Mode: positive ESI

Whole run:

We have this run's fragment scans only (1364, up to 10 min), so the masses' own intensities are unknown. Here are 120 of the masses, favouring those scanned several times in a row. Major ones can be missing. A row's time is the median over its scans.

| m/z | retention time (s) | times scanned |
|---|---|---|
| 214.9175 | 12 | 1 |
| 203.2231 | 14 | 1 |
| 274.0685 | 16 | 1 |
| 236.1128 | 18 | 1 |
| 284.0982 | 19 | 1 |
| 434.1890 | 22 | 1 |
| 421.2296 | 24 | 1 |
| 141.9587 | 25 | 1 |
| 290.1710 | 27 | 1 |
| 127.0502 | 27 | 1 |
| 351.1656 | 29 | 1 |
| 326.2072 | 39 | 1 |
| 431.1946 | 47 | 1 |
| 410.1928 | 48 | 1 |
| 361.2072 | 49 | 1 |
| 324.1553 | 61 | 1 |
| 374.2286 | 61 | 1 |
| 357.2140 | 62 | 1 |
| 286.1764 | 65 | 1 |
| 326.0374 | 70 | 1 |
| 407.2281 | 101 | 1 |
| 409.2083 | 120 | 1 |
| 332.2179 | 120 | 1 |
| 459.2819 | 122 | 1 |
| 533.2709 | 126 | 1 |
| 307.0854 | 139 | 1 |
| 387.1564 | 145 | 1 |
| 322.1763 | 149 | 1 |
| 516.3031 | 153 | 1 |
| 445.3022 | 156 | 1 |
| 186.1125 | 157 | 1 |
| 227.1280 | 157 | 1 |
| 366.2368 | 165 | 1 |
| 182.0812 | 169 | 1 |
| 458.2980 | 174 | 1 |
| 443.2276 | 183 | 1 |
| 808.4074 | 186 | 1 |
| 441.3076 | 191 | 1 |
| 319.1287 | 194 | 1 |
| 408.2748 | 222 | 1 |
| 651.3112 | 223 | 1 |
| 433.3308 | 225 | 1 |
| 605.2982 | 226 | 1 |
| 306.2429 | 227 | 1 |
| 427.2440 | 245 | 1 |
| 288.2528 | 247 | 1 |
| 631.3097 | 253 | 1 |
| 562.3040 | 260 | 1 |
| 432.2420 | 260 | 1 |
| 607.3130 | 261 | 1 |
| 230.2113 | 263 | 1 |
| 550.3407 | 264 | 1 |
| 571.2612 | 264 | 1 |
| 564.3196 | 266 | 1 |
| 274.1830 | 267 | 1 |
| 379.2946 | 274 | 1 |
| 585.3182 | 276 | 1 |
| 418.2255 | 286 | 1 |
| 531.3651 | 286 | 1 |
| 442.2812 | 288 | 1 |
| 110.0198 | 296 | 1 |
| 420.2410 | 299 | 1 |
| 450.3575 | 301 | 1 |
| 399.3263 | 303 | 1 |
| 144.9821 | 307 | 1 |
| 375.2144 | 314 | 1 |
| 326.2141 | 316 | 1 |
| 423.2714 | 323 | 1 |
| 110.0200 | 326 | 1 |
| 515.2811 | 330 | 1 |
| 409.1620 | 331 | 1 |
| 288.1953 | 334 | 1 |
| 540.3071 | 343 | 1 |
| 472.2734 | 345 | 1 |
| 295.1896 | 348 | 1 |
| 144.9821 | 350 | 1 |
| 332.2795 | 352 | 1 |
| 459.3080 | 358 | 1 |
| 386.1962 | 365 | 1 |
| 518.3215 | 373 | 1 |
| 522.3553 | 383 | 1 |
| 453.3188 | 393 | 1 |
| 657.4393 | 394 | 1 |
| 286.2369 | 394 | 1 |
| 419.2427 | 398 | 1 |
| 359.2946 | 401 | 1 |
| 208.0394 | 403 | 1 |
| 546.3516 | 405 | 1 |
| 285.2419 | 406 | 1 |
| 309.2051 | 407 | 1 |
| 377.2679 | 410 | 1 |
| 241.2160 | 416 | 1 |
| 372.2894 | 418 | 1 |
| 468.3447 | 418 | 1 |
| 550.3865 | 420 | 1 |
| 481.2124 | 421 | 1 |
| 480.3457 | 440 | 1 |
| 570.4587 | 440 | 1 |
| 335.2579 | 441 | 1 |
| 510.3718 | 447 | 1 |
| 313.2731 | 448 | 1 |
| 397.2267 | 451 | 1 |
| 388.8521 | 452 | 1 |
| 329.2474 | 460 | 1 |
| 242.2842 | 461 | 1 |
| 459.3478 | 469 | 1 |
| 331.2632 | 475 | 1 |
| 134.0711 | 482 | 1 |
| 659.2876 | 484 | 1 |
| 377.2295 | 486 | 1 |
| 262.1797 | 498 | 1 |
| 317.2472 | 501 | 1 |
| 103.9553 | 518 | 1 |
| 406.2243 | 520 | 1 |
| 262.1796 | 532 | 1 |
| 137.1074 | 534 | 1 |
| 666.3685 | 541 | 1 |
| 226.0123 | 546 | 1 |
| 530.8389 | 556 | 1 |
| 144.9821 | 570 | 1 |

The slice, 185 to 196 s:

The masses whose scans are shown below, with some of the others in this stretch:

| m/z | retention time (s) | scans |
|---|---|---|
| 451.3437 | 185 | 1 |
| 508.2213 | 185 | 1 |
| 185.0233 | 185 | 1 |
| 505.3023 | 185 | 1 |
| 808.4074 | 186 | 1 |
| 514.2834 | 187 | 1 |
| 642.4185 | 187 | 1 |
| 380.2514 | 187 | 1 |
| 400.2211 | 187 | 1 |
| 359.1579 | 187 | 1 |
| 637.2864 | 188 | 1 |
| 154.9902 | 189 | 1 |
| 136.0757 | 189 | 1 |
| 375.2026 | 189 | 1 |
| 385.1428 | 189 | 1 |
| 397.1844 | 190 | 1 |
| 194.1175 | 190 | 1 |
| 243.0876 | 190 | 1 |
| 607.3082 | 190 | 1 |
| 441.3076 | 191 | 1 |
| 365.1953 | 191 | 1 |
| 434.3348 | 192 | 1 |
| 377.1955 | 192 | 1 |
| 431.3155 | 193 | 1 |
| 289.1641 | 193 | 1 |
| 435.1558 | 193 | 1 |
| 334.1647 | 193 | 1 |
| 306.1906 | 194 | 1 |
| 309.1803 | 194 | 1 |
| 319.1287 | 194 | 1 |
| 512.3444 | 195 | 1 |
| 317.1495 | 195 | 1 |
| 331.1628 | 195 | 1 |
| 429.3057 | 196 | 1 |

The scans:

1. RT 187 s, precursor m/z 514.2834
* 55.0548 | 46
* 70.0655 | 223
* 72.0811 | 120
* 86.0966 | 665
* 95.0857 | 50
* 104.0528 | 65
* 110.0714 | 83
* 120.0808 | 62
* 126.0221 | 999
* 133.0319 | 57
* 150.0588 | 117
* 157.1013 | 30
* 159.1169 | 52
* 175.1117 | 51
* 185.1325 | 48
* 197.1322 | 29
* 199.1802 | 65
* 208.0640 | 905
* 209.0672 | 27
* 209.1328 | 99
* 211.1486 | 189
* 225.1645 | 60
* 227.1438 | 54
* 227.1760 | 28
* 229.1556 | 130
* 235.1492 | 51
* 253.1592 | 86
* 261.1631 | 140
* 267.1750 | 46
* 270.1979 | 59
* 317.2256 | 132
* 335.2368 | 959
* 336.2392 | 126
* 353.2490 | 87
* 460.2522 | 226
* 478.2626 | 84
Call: Ion formula C26H44NO7S+; adduct and structure open. (p = 0.98). Likely class: Steroids and steroid derivatives. This scan alone may not settle the call.
Peaks: 478.2626: C26H40NO5S+; 460.2522: C26H38NO4S+; 353.2490: C24H33O2+; 335.2368: C24H31O+; 317.2256: C24H29+; 267.1750: C19H23O+; 261.1631: C20H21+; 253.1592: C18H21O+; 235.1492: C18H19+; 227.1438: C16H19O+; 225.1645: C17H21+; 211.1486: C16H19+; 209.1328: C16H17+; 208.0640: C7H14NO4S+; 185.1325: C14H17+; 175.1117: C12H15O+; 159.1169: C12H15+; 150.0588: C5H12NO2S+; 133.0319: C5H9O2S+; 126.0221: C2H8NO3S+; 120.0808: C8H10N+; 104.0528: C4H10NS+; 95.0857: C7H11+; 86.0966: C5H12N+; 72.0811: C4H10N+; 70.0655: C4H8N+; 55.0548: C4H7+

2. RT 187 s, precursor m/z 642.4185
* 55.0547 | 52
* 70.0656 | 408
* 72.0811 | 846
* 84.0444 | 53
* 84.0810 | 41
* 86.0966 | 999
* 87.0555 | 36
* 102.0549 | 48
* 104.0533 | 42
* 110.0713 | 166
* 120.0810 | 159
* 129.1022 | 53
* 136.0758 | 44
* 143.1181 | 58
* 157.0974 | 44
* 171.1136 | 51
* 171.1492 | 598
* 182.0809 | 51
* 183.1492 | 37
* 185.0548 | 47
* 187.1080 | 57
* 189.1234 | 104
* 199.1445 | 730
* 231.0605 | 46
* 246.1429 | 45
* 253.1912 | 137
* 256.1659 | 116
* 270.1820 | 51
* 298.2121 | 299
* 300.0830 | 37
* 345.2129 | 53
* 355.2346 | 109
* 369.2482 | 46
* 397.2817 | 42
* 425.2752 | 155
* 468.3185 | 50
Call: Likely formula C30H55N7O8 ([M+H]+, ion C30H56N7O8+). (p = 0.91). Likely class: Polypeptides.
Peaks: 468.3185: C23H42N5O5+; 425.2752: C21H37N4O5+; 369.2482: C17H37O8+; 355.2346: C17H31N4O4+; 345.2129: C15H29N4O5+; 298.2121: C15H28N3O3+; 270.1820: C13H24N3O3+; 256.1659: C12H22N3O3+; 253.1912: C14H25N2O2+; 231.0605: C8H11N2O6+; 199.1445: C10H19N2O2+; 189.1234: C8H17N2O3+; 187.1080: C8H15N2O3+; 182.0809: C9H12NO3+; 171.1492: C9H19N2O+; 171.1136: C8H15N2O2+; 157.0974: C7H13N2O2+; 143.1181: C7H15N2O+; 136.0758: C8H10NO+; 129.1022: C6H13N2O+; 120.0810: C8H10N+; 110.0713: C5H8N3+; 102.0549: C4H8NO2+; 86.0966: C5H12N+; 84.0810: C5H10N+; 84.0444: C4H6NO+; 72.0811: C4H10N+; 70.0656: C4H8N+; 55.0547: C4H7+

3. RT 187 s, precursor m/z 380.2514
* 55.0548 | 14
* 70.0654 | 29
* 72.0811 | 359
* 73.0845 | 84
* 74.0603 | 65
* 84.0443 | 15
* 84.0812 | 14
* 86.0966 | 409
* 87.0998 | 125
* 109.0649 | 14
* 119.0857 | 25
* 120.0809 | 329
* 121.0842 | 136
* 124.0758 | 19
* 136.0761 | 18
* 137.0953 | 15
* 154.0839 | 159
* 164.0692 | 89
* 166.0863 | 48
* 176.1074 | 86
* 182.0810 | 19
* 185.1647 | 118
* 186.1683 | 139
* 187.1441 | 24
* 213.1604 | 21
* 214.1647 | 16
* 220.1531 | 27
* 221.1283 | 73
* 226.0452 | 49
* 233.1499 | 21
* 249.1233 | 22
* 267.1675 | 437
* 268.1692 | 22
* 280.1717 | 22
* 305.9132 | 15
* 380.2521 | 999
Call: Likely formula C18H35N3O4 ([M+Na]+, ion C18H35N3NaO4+). (p = 0.90).
Peaks: 380.2521: C18H35N3NaO4+ precursor; 267.1675: C12H24N2NaO3+; 233.1499: C10H21N2O4+; 213.1604: C11H21N2O2+; 187.1441: C9H19N2O2+; 185.1647: C10H21N2O+; 182.0810: C9H12NO3+; 176.1074: C11H14NO+; 166.0863: C9H12NO2+; 164.0692: C7H11NNaO2+; 154.0839: C6H13NNaO2+; 136.0761: C8H10NO+; 124.0758: C7H10NO+; 120.0809: C8H10N+; 119.0857: C9H11+; 86.0966: C5H12N+; 74.0603: C3H8NO+; 72.0811: C4H10N+; 70.0654: C4H8N+

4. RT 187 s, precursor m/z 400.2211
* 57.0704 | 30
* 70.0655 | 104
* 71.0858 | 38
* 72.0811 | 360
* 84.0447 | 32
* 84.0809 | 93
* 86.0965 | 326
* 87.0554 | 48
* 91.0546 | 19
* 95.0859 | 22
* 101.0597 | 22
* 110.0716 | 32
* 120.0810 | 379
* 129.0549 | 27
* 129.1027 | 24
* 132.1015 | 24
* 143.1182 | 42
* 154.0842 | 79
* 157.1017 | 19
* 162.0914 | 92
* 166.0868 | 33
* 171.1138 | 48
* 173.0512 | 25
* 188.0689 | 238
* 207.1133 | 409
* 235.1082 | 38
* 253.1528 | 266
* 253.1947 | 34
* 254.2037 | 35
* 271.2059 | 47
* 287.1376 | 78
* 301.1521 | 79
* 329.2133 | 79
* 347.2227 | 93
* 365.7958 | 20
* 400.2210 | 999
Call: [M+Na]+ of C20H31N3O4; a weak lead is Ile-Val-Phe, CCC(C)C(N)C(=O)NC(C(=O)NC(Cc1ccccc1)C(=O)O)C(C)C or something close to it. (p = 0.51).
Peaks: 400.2210: C20H31N3NaO4+ precursor; 301.1521: C15H22N2NaO3+; 287.1376: C14H20N2NaO3+; 271.2059: C19H27O+; 253.1947: C19H25+; 253.1528: C11H22N2NaO3+; 235.1082: C12H15N2O3+; 207.1133: C11H15N2O2+; 188.0689: C9H11NNaO2+; 166.0868: C9H12NO2+; 162.0914: C10H12NO+; 157.1017: C12H13+; 154.0842: C6H13NNaO2+; 143.1182: C7H15N2O+; 132.1015: C6H14NO2+; 129.1027: C6H13N2O+; 129.0549: C6H9O3+; 120.0810: C8H10N+; 110.0716: C5H8N3+; 101.0597: C5H9O2+; 95.0859: C7H11+; 91.0546: C7H7+; 87.0554: C3H7N2O+; 86.0965: C5H12N+; 84.0809: C5H10N+; 84.0447: C4H6NO+; 72.0811: C4H10N+; 71.0858: C5H11+; 70.0655: C4H8N+; 57.0704: C4H9+

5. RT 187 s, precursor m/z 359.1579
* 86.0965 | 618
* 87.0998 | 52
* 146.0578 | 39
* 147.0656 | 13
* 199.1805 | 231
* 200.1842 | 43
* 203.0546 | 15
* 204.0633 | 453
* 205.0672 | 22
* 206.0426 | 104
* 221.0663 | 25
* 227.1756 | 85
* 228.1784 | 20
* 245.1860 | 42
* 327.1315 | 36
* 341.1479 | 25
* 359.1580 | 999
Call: Likely formula C17H24N2O5 ([M+Na]+, ion C17H24N2NaO5+). (p = 0.79).
Peaks: 359.1580: C17H24N2NaO5+ precursor; 327.1315: C16H20N2NaO4+; 206.0426: C8H9NNaO4+; 204.0633: C9H11NNaO3+; 146.0578: C7H9NNaO+; 86.0965: C5H12N+

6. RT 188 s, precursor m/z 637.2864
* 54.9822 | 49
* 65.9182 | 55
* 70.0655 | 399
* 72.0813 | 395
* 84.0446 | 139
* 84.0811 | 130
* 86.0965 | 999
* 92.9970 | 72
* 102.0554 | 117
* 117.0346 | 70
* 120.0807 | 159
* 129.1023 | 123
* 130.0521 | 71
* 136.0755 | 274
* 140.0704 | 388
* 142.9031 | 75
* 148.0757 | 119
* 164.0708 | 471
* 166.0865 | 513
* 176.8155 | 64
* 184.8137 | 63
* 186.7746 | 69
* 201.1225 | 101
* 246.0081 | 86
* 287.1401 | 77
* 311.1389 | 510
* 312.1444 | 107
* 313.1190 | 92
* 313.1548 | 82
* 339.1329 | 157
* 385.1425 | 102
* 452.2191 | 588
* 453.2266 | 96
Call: Likely formula C33H40N4O9 ([M+H]+, ion C33H41N4O9+). (p = 0.90).
Peaks: 453.2266: C27H33O6+; 452.2191: C25H30N3O5+; 339.1329: C19H19N2O4+; 313.1548: C18H21N2O3+; 313.1190: C17H17N2O4+; 311.1389: C18H19N2O3+; 287.1401: C16H19N2O3+; 166.0865: C9H12NO2+; 164.0708: C9H10NO2+; 148.0757: C9H10NO+; 140.0704: C7H10NO2+; 136.0755: C8H10NO+; 129.1023: C6H13N2O+; 120.0807: C8H10N+; 117.0346: C8H5O+; 102.0554: C4H8NO2+; 86.0965: C5H12N+; 84.0811: C5H10N+; 84.0446: C4H6NO+; 72.0813: C4H10N+; 70.0655: C4H8N+

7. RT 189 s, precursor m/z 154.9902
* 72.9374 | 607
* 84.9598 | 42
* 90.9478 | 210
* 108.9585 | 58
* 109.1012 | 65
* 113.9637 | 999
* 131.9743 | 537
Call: Likely inorganic or metal-containing ion. (p = 0.80)

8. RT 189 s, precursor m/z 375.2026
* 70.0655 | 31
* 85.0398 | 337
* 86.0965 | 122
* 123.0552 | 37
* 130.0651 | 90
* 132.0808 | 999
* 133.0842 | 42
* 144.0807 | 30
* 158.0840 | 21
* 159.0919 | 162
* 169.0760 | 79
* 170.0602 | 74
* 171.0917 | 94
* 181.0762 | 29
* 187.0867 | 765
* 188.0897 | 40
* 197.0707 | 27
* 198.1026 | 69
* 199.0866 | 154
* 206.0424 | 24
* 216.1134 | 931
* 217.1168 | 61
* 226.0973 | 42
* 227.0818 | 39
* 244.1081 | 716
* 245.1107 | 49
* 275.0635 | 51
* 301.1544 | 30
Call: [M+H]+ of C19H26N4O4; a weak lead is CC(C)CC(NC(=O)C(Cc1c[nH]c2ccccc12)NC(=O)CN)C(=O)O or something close to it. (p = 0.52).
Peaks: 244.1081: C13H14N3O2+; 226.0973: C13H12N3O+; 216.1134: C12H14N3O+; 199.0866: C12H11N2O+; 198.1026: C12H12N3+; 187.0867: C11H11N2O+; 171.0917: C11H11N2+; 170.0602: C11H8NO+; 169.0760: C11H9N2+; 159.0919: C10H11N2+; 132.0808: C9H10N+; 130.0651: C9H8N+; 86.0965: C5H12N+; 85.0398: C3H5N2O+
Candidates for C19H26N4O4 [M+H]+, with the chance of each: CC(C)CC(NC(=O)C(Cc1c[nH]c2ccccc12)NC(=O)CN)C(=O)O, p=6%; CCC(C)C(NC(=O)C(Cc1c[nH]c2ccccc12)NC(=O)CN)C(=O)O, p=6%; something else, p=88%

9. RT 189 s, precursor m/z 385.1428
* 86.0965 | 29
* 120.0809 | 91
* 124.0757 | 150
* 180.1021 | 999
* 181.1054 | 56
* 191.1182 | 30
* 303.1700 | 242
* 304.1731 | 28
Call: Formula candidates: C17H25N2O6S+, score 0.73. Top candidate: [M+H]+ of C17H24N2O6S. If C17H25N2O6S+: peaks explained: 303.1700 C17H23N2O3+, 180.1021 C10H14NO2+, 124.0757 C7H10NO+, 120.0809 C8H10N+. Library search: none.

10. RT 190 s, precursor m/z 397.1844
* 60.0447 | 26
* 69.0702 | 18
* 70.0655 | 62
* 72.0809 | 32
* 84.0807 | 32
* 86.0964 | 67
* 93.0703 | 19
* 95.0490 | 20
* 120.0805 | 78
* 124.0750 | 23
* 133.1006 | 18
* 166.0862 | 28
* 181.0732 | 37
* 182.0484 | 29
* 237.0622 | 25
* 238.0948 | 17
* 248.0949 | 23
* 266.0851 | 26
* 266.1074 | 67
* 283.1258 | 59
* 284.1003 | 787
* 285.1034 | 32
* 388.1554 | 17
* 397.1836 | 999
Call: Elutes with scan 8, and together they fit one molecule, C19H26N4O4, as [M+H]+ there and [M+Na]+ here. That would make the ion C19H26N4NaO4+.
Peaks: 397.1836: C19H26N4NaO4+ precursor; 284.1003: C13H15N3NaO3+; 181.0732: C10H10N2Na+; 120.0805: C8H10N+; 86.0964: C5H12N+; 84.0807: C5H10N+; 72.0809: C4H10N+; 70.0655: C4H8N+

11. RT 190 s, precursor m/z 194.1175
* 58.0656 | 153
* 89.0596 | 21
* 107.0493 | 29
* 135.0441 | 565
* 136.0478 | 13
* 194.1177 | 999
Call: Tentatively (4-carboxyphenyl)methyl-trimethylazanium, C[N+](C)(C)Cc1ccc(C(=O)O)cc1 (C11H16NO2, [M]+). (p = 0.58).
Peaks: 194.1177: C11H16NO2+ precursor; 135.0441: C8H7O2+; 107.0493: C7H7O+; 58.0656: C3H8N+
Candidates for C11H16NO2 [M]+, with the chance of each: (4-carboxyphenyl)methyl-trimethylazanium, C[N+](C)(C)Cc1ccc(C(=O)O)cc1, p=58%; (3-carboxyphenyl)methyl-trimethylazanium, C[N+](C)(C)Cc1cccc(C(=O)O)c1, p=6%; something else, p=36%

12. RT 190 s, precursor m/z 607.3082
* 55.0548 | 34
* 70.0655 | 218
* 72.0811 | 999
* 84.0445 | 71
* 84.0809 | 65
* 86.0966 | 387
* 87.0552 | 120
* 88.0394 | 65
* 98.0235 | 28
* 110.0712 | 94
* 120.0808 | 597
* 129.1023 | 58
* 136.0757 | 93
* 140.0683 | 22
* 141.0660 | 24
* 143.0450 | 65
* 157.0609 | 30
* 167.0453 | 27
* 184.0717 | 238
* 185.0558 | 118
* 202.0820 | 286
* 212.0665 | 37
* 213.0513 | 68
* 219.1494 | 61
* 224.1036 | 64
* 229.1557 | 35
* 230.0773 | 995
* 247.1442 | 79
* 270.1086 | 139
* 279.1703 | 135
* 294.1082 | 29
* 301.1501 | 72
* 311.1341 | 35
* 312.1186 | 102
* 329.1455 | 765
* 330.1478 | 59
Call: Likely formula C28H42N6O9 ([M+H]+, ion C28H43N6O9+). (p = 1.00).
Peaks: 329.1455: C13H21N4O6+; 312.1186: C13H18N3O6+; 279.1703: C15H23N2O3+; 270.1086: C11H16N3O5+; 247.1442: C14H19N2O2+; 230.0773: C8H12N3O5+; 224.1036: C10H14N3O3+; 219.1494: C13H19N2O+; 202.0820: C7H12N3O4+; 185.0558: C7H9N2O4+; 184.0717: C7H10N3O3+; 143.0450: C5H7N2O3+; 136.0757: C8H10NO+; 129.1023: C6H13N2O+; 120.0808: C8H10N+; 110.0712: C5H8N3+; 88.0394: C3H6NO2+; 87.0552: C3H7N2O+; 86.0966: C5H12N+; 84.0809: C5H10N+; 84.0445: C4H6NO+; 72.0811: C4H10N+; 70.0655: C4H8N+

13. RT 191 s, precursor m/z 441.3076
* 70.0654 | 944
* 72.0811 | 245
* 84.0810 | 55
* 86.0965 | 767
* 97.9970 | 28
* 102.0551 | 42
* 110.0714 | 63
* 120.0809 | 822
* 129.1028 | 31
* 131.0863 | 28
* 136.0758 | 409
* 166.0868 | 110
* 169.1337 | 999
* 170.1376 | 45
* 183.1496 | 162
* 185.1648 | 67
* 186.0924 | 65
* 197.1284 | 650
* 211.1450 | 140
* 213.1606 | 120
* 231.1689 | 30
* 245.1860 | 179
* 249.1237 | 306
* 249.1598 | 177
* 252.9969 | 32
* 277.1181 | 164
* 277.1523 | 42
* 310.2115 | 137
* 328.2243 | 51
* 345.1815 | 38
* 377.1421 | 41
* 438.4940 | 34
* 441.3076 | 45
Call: Likely formula C22H40N4O5 ([M+H]+, ion C22H41N4O5+). (p = 0.95).
Peaks: 441.3076: C22H41N4O5+ precursor; 328.2243: C16H30N3O4+; 310.2115: C16H28N3O3+; 249.1598: C14H21N2O2+; 245.1860: C12H25N2O3+; 213.1606: C11H21N2O2+; 211.1450: C11H19N2O2+; 197.1284: C10H17N2O2+; 186.0924: C12H12NO+; 185.1648: C10H21N2O+; 183.1496: C10H19N2O+; 169.1337: C9H17N2O+; 166.0868: C9H12NO2+; 136.0758: C8H10NO+; 120.0809: C8H10N+; 110.0714: C5H8N3+; 102.0551: C4H8NO2+; 86.0965: C5H12N+; 84.0810: C5H10N+; 72.0811: C4H10N+; 70.0654: C4H8N+

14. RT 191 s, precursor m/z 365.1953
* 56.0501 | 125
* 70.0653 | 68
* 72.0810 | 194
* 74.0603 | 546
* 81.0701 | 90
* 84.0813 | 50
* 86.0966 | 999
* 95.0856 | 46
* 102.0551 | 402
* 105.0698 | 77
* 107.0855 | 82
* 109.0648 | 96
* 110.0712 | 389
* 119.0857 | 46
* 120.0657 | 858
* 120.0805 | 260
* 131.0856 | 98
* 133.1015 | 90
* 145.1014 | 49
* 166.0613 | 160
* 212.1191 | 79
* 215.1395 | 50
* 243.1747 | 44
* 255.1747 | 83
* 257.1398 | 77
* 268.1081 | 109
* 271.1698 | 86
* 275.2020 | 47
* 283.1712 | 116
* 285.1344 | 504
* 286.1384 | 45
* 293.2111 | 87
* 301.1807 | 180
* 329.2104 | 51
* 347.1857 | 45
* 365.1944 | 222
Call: Neutral losses: CH2O2 + H2O to 301.1807. Low-mass fragments fit 133.1015 C10H13+, 131.0856 C10H11+, 120.0805 C8H10N+, 120.0657 C4H10NO3+, 110.0712 C5H8N3+, 109.0648 C7H9O+, 107.0855 C8H11+, 105.0698 C8H9+, 102.0551 C4H8NO2+, 86.0966 C5H12N+, 81.0701 C6H9+, 74.0603 C3H8NO+, 72.0810 C4H10N+, 70.0653 C4H8N+, 56.0501 C3H6N+. Commonly read as 120.0805 (phenylalanine immonium), 110.0712 (histidine immonium), 86.0966 (leucine or isoleucine immonium), though other structures fit. No confident formula. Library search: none.

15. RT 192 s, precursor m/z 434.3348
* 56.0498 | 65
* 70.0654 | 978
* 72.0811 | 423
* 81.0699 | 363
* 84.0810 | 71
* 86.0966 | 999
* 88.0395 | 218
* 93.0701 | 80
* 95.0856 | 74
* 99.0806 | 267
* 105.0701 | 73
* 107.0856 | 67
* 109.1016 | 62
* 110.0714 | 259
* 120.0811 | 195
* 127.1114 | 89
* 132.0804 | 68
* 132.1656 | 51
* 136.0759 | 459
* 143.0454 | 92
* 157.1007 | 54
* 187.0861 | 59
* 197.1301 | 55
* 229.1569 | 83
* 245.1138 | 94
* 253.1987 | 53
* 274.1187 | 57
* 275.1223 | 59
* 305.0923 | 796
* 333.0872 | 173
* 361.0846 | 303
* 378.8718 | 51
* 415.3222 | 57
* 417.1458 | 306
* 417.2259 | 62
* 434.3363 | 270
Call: Low-mass fragments fit 157.1007 C12H13+, 143.0454 C5H7N2O3+, 136.0759 C8H10NO+, 132.0804 C9H10N+, 120.0811 C8H10N+, 110.0714 C5H8N3+, 109.1016 C8H13+, 107.0856 C8H11+, 105.0701 C8H9+, 99.0806 C6H11O+, 95.0856 C7H11+, 93.0701 C7H9+, 88.0395 C3H6NO2+, 86.0966 C5H12N+, 84.0810 C5H10N+, 81.0699 C6H9+, 72.0811 C4H10N+, 70.0654 C4H8N+, 56.0498 C3H6N+. Commonly read as 136.0759 (tyrosine immonium), 120.0811 (phenylalanine immonium), 110.0714 (histidine immonium), though other structures fit. No confident formula. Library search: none.

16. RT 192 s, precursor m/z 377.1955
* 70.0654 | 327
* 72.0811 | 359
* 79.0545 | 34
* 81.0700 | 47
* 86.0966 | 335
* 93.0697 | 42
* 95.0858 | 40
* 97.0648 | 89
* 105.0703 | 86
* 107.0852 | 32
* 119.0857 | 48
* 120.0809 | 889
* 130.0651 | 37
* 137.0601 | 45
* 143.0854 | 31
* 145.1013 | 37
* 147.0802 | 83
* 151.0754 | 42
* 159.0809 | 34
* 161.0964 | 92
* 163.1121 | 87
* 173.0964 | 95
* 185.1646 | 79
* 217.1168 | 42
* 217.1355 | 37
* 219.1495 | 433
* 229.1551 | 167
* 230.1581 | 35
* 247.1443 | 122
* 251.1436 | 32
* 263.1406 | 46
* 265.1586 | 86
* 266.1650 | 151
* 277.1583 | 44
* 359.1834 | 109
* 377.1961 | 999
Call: Low-mass fragments fit 163.1121 C11H15O+, 137.0601 C8H9O2+, 120.0809 C8H10N+, 119.0857 C9H11+, 105.0703 C8H9+, 97.0648 C6H9O+, 86.0966 C5H12N+, 81.0700 C6H9+, 72.0811 C4H10N+, 70.0654 C4H8N+. Commonly read as 120.0809 (phenylalanine immonium), 86.0966 (leucine or isoleucine immonium), 70.0654 (proline immonium), though other structures fit. No confident formula. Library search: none.

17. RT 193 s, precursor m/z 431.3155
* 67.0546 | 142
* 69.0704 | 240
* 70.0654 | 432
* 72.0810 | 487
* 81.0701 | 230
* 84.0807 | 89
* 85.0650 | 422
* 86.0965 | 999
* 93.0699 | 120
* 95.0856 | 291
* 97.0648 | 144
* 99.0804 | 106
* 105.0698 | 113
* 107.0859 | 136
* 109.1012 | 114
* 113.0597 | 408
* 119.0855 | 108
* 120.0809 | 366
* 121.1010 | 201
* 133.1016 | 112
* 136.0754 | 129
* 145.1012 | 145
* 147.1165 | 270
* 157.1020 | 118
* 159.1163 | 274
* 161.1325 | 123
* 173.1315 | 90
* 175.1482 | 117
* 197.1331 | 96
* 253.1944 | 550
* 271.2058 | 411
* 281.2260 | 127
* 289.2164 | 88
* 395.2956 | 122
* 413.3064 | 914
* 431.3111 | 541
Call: Neutral losses: H2O to 413.3064, 2 H2O to 395.2956. Low-mass fragments fit 161.1325 C12H17+, 159.1163 C12H15+, 157.1020 C12H13+, 147.1165 C11H15+, 145.1012 C11H13+, 133.1016 C10H13+, 121.1010 C9H13+, 120.0809 C8H10N+, 119.0855 C9H11+, 113.0597 C6H9O2+, 109.1012 C8H13+, 107.0859 C8H11+, 105.0698 C8H9+, 99.0804 C6H11O+, 97.0648 C6H9O+, 95.0856 C7H11+, 93.0699 C7H9+, 86.0965 C5H12N+, 85.0650 C5H9O+, 84.0807 C5H10N+, 81.0701 C6H9+, 72.0810 C4H10N+, 70.0654 C4H8N+, 69.0704 C5H9+, 67.0546 C5H7+. Commonly read as 120.0809 (phenylalanine immonium), 86.0965 (leucine or isoleucine immonium), 70.0654 (proline immonium), though other structures fit. No confident formula. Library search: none.

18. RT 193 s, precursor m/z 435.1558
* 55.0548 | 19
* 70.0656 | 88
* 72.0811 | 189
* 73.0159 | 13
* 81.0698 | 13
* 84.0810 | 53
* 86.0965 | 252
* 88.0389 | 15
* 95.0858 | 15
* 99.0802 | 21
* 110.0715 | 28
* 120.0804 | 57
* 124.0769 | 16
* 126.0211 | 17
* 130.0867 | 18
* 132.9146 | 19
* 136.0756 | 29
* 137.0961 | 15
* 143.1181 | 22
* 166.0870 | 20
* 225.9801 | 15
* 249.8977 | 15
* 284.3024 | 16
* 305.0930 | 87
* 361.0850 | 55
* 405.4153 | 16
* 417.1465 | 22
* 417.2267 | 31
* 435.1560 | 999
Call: Likely formula C19H28N2O6S ([M+Na]+, ion C19H28N2NaO6S+). This scan alone may not settle the call. (p = 0.83).
Peaks: 435.1560: C19H28N2NaO6S+ precursor; 417.1465: C19H26N2NaO5S+; 305.0930: C13H18N2NaO3S+; 166.0870: C9H12NO2+; 143.1181: C7H15N2O+; 137.0961: C9H13O+; 136.0756: C8H10NO+; 130.0867: C6H12NO2+; 120.0804: C8H10N+; 99.0802: C6H11O+; 95.0858: C7H11+; 88.0389: C3H6NO2+; 86.0965: C5H12N+; 84.0810: C5H10N+; 81.0698: C6H9+; 72.0811: C4H10N+; 70.0656: C4H8N+; 55.0548: C4H7+
Candidates for C19H28N2O6S [M+Na]+, with the chance of each: CC(C)(CO)C(O)C(=O)NCCC(=O)NCCSC(=O)C(O)c1ccccc1 (in silico), p=13%; CC(C)(CO)C(O)C(=O)NCCC(=O)NCCSC(=O)Cc1ccc(O)cc1 (in silico), p=4%; something else, p=83%

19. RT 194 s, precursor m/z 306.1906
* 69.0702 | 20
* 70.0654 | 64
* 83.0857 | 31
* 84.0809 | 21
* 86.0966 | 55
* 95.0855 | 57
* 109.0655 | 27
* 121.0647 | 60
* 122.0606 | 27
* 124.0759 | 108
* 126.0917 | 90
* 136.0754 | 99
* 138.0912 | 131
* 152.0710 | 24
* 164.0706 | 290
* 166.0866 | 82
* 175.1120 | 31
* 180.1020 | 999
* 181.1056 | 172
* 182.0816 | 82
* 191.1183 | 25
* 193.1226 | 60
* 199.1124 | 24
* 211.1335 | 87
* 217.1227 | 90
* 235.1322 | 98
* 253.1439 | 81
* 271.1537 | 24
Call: Ion formula C14H28NO6+; adduct and structure open. This scan alone may not settle the call. Much of the strong signal is not assigned to this ion.

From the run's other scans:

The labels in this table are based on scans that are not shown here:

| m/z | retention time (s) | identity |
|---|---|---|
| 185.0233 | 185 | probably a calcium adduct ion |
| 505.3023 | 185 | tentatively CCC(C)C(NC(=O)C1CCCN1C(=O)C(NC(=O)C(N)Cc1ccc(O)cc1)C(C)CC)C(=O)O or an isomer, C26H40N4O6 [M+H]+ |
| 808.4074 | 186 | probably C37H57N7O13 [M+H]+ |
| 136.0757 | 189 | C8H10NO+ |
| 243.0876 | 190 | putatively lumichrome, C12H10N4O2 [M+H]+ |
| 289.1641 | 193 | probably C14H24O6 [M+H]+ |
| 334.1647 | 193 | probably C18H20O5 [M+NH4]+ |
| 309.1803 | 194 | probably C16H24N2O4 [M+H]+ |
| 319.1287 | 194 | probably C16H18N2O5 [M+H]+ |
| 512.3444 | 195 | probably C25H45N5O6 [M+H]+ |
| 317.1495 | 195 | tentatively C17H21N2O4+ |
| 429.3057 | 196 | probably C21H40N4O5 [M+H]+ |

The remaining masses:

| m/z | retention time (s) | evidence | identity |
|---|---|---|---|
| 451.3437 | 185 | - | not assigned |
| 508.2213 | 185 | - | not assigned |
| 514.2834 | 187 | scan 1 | probably C26H44NO7S+ |
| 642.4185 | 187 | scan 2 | probably C30H55N7O8 [M+H]+ |
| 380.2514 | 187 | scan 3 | probably C18H35N3O4 [M+Na]+ |
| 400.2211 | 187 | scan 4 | tentatively Ile-Val-Phe or an isomer, C20H31N3O4 [M+Na]+ |
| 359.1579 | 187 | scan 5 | probably C17H24N2O5 [M+Na]+ |
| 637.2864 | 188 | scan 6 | probably C33H40N4O9 [M+H]+ |
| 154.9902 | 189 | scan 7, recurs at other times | probably an inorganic or metal-containing ion (perhaps background, or a peak's tail) |
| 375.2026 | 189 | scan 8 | tentatively CC(C)CC(NC(=O)C(Cc1c[nH]c2ccccc12)NC(=O)CN)C(=O)O or an isomer, C19H26N4O4 [M+H]+ |
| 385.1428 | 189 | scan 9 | not assigned |
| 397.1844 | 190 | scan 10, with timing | probably [M+Na]+ of the molecule that gives 375.2026 (C19H26N4O4) |
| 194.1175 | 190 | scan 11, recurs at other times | tentatively (4-carboxyphenyl)methyl-trimethylazanium, C11H16NO2 [M]+, usually a lab contaminant (perhaps background, or a peak's tail) |
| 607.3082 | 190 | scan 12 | probably C28H42N6O9 [M+H]+ |
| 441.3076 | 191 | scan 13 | probably C22H40N4O5 [M+H]+ |
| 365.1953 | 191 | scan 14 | not assigned |
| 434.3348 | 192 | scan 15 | not assigned |
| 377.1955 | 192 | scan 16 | not assigned |
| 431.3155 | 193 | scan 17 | not assigned |
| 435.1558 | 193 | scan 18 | probably C19H28N2O6S [M+Na]+ |
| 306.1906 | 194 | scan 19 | probably C14H28NO6+ (the spectrum may be mixed) |
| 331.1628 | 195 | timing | probably [M+Na]+ of the molecule that gives 309.1803 (C16H24N2O4) |

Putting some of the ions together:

- At 189 s, 2 masses probably come from one molecule, tentatively CC(C)CC(NC(=O)C(Cc1c[nH]c2ccccc12)NC(=O)CN)C(=O)O or an isomer (C19H26N4O4): 375.2026 [M+H]+ and 397.1844 [M+Na]+.
- At 194 s, 2 masses probably come from one molecule, C16H24N2O4: 309.1803 [M+H]+ and 331.1628 [M+Na]+.